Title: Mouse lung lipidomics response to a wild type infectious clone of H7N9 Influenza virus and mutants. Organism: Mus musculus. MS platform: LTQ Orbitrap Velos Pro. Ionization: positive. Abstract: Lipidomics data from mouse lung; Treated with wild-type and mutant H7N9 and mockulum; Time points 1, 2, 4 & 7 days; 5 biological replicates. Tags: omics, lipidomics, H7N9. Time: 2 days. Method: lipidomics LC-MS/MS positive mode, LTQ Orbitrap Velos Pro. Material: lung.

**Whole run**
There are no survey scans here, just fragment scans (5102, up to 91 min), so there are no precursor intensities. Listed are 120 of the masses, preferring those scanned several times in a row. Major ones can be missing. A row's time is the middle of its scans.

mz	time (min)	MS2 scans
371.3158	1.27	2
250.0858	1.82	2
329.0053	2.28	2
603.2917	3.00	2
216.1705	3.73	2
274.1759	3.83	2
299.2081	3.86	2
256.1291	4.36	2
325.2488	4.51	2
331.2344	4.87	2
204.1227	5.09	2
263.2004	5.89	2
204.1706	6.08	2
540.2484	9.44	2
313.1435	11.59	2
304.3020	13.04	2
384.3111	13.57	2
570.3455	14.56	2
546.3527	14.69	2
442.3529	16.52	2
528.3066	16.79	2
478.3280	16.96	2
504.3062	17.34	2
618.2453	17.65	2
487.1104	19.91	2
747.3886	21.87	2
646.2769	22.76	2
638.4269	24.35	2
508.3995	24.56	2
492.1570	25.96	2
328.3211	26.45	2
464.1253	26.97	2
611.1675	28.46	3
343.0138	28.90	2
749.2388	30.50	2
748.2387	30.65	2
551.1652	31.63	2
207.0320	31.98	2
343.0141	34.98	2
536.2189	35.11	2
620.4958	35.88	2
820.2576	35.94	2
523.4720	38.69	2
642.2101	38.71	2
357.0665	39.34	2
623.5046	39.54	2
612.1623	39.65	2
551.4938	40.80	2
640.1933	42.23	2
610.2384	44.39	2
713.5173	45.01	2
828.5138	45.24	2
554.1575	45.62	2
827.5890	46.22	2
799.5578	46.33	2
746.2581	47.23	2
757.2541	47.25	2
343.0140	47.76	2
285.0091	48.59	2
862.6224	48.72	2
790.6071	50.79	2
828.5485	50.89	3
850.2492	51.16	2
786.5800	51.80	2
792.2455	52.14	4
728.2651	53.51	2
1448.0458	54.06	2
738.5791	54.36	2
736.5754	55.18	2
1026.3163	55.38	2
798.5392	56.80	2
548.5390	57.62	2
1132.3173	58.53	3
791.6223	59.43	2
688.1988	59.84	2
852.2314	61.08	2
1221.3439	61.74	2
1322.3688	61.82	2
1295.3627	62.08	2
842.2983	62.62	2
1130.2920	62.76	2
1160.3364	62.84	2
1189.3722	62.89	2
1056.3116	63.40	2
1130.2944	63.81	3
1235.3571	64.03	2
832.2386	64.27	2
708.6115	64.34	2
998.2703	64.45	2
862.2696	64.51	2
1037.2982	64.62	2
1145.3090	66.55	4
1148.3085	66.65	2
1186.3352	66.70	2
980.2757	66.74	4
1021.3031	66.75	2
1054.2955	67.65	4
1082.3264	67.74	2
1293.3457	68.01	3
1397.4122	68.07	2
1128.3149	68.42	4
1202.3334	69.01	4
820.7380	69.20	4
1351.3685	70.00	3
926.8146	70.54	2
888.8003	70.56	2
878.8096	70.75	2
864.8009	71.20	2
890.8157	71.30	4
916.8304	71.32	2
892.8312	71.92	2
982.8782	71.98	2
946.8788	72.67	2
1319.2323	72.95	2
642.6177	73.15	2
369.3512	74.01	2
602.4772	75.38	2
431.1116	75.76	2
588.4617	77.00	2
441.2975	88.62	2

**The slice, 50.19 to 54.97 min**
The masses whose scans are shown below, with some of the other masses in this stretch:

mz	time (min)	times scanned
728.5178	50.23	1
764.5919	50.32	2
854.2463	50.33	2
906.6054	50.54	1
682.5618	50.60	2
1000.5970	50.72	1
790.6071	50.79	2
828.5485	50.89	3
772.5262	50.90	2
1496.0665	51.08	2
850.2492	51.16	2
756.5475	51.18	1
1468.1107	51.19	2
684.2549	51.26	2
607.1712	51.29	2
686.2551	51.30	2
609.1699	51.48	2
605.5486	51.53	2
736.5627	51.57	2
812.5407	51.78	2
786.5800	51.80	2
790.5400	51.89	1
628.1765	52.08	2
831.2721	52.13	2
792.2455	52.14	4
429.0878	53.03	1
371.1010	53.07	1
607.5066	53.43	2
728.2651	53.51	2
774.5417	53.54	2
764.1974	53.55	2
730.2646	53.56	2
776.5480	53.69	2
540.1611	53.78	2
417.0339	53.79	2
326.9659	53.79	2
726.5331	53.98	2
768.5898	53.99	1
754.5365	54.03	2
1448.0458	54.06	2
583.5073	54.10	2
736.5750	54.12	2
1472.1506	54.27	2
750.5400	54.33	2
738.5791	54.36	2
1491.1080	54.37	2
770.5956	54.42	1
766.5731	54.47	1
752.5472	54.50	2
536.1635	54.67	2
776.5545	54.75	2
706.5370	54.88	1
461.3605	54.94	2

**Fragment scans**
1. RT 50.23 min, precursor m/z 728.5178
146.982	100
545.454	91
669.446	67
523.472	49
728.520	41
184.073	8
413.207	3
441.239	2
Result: Ion formula C38H76NNaO8P+; adduct and structure open. Estimated probability 0.96. Class: Glycerophospholipids.
Fragment ions:
- 146.982: C2H5NaO4P+
- 669.446: C35H67NaO8P+ (C3H9N lost)
- 728.520: precursor

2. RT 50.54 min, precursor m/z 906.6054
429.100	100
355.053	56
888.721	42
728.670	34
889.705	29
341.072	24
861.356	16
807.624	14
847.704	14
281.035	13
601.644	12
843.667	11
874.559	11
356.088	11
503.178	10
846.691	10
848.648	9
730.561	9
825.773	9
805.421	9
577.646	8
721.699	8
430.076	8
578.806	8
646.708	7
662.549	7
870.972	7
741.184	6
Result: Ion formula probably C47H89NO13P+.

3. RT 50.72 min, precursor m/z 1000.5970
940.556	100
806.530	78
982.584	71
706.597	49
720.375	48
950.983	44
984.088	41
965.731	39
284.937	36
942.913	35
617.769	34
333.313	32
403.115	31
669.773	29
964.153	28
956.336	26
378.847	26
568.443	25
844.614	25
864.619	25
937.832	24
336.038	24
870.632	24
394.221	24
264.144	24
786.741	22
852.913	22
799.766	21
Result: Ion formula probably C55H86NO15+.

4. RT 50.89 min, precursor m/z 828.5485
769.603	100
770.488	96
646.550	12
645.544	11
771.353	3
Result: Ion formula C46H80NNaO8P+; adduct and structure open. Estimated probability 0.96. Class: Glycerophospholipids. This scan alone may not settle the call.
Fragment ions:
- 770.488: C43H72NaO8P+•

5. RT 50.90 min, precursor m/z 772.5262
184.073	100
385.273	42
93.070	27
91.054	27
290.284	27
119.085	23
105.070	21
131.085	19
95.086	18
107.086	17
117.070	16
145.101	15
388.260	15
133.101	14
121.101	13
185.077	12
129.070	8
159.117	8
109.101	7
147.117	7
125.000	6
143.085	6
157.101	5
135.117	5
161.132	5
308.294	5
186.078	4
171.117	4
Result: Ion formula C45H75NO7P+; adduct and structure open. Estimated probability 0.99. Class: Glycerophospholipids.
Fragment ions:
- 91.054: C7H7+
- 93.070: C7H9+
- 95.086: C7H11+
- 105.070: C8H9+
- 107.086: C8H11+
- 109.101: C8H13+
- 117.070: C9H9+
- 119.085: C9H11+
- 121.101: C9H13+
- 125.000: C2H6O4P+
- 129.070: C10H9+
- 131.085: C10H11+
- 133.101: C10H13+
- 135.117: C10H15+
- 143.085: C11H11+
- 145.101: C11H13+
- 147.117: C11H15+
- 157.101: C12H13+
- 159.117: C12H15+
- 161.132: C12H17+
- 184.073: C5H15NO4P+
- 290.284: C20H36N+
- 308.294: C20H38NO+
- 385.273: C25H37O3+
- 388.260: C20H39NO4P+

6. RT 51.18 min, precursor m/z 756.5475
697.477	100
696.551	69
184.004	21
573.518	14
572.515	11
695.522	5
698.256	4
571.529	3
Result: Mass differences fit C3H9N to 697.477.

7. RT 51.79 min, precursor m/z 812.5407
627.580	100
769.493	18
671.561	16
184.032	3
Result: Ion formula C44H79NO10P+; adduct and structure open. This scan alone may not settle the call.

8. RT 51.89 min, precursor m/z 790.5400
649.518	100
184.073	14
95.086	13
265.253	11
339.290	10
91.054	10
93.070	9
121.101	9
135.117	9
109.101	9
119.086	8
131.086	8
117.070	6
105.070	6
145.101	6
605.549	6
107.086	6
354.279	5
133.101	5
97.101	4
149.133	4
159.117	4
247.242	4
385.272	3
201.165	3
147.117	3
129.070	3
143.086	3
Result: Ion formula C45H77NO8P+; adduct and structure open. Estimated probability 1.00. Class: Glycerophospholipids.
Fragment ions:
- 91.054: C7H7+
- 93.070: C7H9+
- 95.086: C7H11+
- 97.101: C7H13+
- 105.070: C8H9+
- 107.086: C8H11+
- 109.101: C8H13+
- 117.070: C9H9+
- 119.086: C9H11+
- 121.101: C9H13+
- 131.086: C10H11+
- 133.101: C10H13+
- 135.117: C10H15+
- 145.101: C11H13+
- 149.133: C11H17+
- 184.073: C5H15NO4P+
- 265.253: C18H33O+
- 339.290: C21H39O3+
- 354.279: C24H36NO+
- 605.549: C39H73O4+ (C6H4NO4P lost)
- 649.518: C43H69O4+ (C2H8NO4P lost)

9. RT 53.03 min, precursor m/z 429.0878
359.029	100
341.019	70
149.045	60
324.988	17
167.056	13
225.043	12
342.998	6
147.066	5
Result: Reads as siloxane background ion. Estimated probability 0.95.

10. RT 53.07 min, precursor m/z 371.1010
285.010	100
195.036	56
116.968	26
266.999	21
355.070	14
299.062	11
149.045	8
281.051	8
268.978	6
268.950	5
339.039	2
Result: Reads as siloxane background ion. Estimated probability 0.95.

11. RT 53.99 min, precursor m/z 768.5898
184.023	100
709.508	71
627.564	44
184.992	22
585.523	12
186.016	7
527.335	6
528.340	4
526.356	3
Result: Ion formula probably C44H83NO7P+.

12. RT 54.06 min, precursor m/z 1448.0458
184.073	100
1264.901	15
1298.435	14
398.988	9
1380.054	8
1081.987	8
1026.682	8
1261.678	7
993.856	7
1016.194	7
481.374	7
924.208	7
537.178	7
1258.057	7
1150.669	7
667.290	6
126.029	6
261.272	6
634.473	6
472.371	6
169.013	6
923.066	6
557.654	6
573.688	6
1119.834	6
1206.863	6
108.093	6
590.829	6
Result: Probably PE O-36:5, C41H74NO7P, as [2M+H]+. This ion alone may not settle the call. Estimated probability 0.81.
Fragment ions:
- 169.013: C7H5O5+
- 184.073: C5H15NO4P+
- 1026.682: C59H97NO11P+
- 1206.863: C65H126NO14P2+

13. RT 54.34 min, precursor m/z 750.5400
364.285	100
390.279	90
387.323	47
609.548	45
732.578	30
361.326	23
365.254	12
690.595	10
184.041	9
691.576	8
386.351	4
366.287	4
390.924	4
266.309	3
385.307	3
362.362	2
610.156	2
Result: Ion formula C43H77NO7P+; adduct and structure open. Estimated probability 0.97. Class: Glycerophospholipids. This scan alone may not settle the call.
Fragment ions:
- 364.285: C22H38NO3+
- 390.279: C27H36NO+

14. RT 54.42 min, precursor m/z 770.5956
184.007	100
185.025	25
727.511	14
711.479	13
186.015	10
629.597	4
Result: Ion formula probably C44H83NO7P+. What was isolated is the M+2 isotope of that ion. Estimated probability 0.51.

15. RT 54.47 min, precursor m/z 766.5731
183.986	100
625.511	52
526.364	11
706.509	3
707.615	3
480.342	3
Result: Ion formula probably C44H81NO7P+.

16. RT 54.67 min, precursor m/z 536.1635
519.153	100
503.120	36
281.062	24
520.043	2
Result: Reads as siloxane background ion. This scan alone may not settle the call. Estimated probability 0.93.

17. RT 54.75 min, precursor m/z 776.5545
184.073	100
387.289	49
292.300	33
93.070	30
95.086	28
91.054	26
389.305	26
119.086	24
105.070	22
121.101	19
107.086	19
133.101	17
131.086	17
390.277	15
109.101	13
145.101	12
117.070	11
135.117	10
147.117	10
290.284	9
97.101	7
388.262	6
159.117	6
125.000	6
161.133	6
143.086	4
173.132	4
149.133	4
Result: Ion formula probably C45H79NO7P+. This scan alone may not settle the call. Estimated probability 0.58.
Fragment ions:
- 91.054: C7H7+
- 93.070: C7H9+
- 95.086: C7H11+
- 97.101: C7H13+
- 105.070: C8H9+
- 107.086: C8H11+
- 109.101: C8H13+
- 117.070: C9H9+
- 119.086: C9H11+
- 121.101: C9H13+
- 125.000: C2H6O4P+
- 131.086: C10H11+
- 133.101: C10H13+
- 135.117: C10H15+
- 143.086: C11H11+
- 145.101: C11H13+
- 147.117: C11H15+
- 159.117: C12H15+
- 161.133: C12H17+
- 184.073: C5H15NO4P+
- 290.284: C20H36N+
- 292.300: C20H38N+
- 387.289: C25H39O3+
- 388.262: C20H39NO4P+
- 389.305: C25H41O3+
- 390.277: C20H41NO4P+

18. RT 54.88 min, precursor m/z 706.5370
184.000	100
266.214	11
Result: Tentatively the lipid PC 30:0 (C38H76NO8P, [M+H]+). Estimated probability 0.53.
Fragment ions:
- 184.000: C3H7NO6P+

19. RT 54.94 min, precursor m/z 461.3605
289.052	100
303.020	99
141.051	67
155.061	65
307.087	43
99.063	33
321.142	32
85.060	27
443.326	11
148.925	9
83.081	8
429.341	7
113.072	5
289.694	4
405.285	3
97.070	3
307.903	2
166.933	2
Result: Ion formula probably C29H49O4+. This scan alone may not settle the call. Some main peaks are unassigned, so the spectrum may be mixed.

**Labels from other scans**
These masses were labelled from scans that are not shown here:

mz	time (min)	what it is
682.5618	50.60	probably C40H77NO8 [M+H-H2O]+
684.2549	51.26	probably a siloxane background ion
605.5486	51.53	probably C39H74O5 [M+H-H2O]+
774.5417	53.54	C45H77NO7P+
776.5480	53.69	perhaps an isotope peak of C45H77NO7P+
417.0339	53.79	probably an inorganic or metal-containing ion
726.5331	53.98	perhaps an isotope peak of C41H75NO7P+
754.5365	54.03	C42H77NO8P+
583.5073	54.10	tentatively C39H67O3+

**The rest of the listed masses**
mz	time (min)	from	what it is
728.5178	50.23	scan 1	C38H76NNaO8P+
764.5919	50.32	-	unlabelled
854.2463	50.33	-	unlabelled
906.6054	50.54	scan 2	tentatively C47H89NO13P+
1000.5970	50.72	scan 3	tentatively C55H86NO15+
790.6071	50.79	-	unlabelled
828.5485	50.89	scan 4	probably C46H80NNaO8P+
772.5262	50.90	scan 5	C45H75NO7P+
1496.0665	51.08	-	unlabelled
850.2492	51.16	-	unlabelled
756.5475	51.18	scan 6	unlabelled
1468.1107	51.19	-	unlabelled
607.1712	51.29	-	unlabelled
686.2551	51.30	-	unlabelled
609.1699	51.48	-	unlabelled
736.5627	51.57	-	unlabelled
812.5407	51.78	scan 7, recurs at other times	probably C44H79NO10P+ (perhaps background, or a peak's tail)
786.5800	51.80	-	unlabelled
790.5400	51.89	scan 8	C45H77NO8P+
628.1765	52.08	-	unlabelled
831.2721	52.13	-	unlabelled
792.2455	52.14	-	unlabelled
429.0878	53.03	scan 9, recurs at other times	probably a siloxane background ion (perhaps background, or a peak's tail)
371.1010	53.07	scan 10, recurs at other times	probably a siloxane background ion (perhaps background, or a peak's tail)
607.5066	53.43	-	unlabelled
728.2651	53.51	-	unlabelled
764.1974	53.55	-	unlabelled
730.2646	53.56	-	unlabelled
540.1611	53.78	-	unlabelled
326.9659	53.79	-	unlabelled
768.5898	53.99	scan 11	tentatively C44H83NO7P+
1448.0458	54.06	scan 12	likely PE O-36:5, C41H74NO7P [2M+H]+
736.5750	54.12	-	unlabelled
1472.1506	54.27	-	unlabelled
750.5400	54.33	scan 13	probably C43H77NO7P+
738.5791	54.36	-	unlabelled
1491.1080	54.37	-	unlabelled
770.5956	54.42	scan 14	perhaps an isotope peak of C44H83NO7P+
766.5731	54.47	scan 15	tentatively C44H81NO7P+
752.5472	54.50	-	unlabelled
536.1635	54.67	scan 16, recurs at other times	probably a siloxane background ion (perhaps background, or a peak's tail)
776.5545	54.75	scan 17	tentatively C45H79NO7P+
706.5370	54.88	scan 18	tentatively PC 30:0, C38H76NO8P [M+H]+
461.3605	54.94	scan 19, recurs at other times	tentatively C29H49O4+ (the spectrum may be mixed) (perhaps background, or a peak's tail)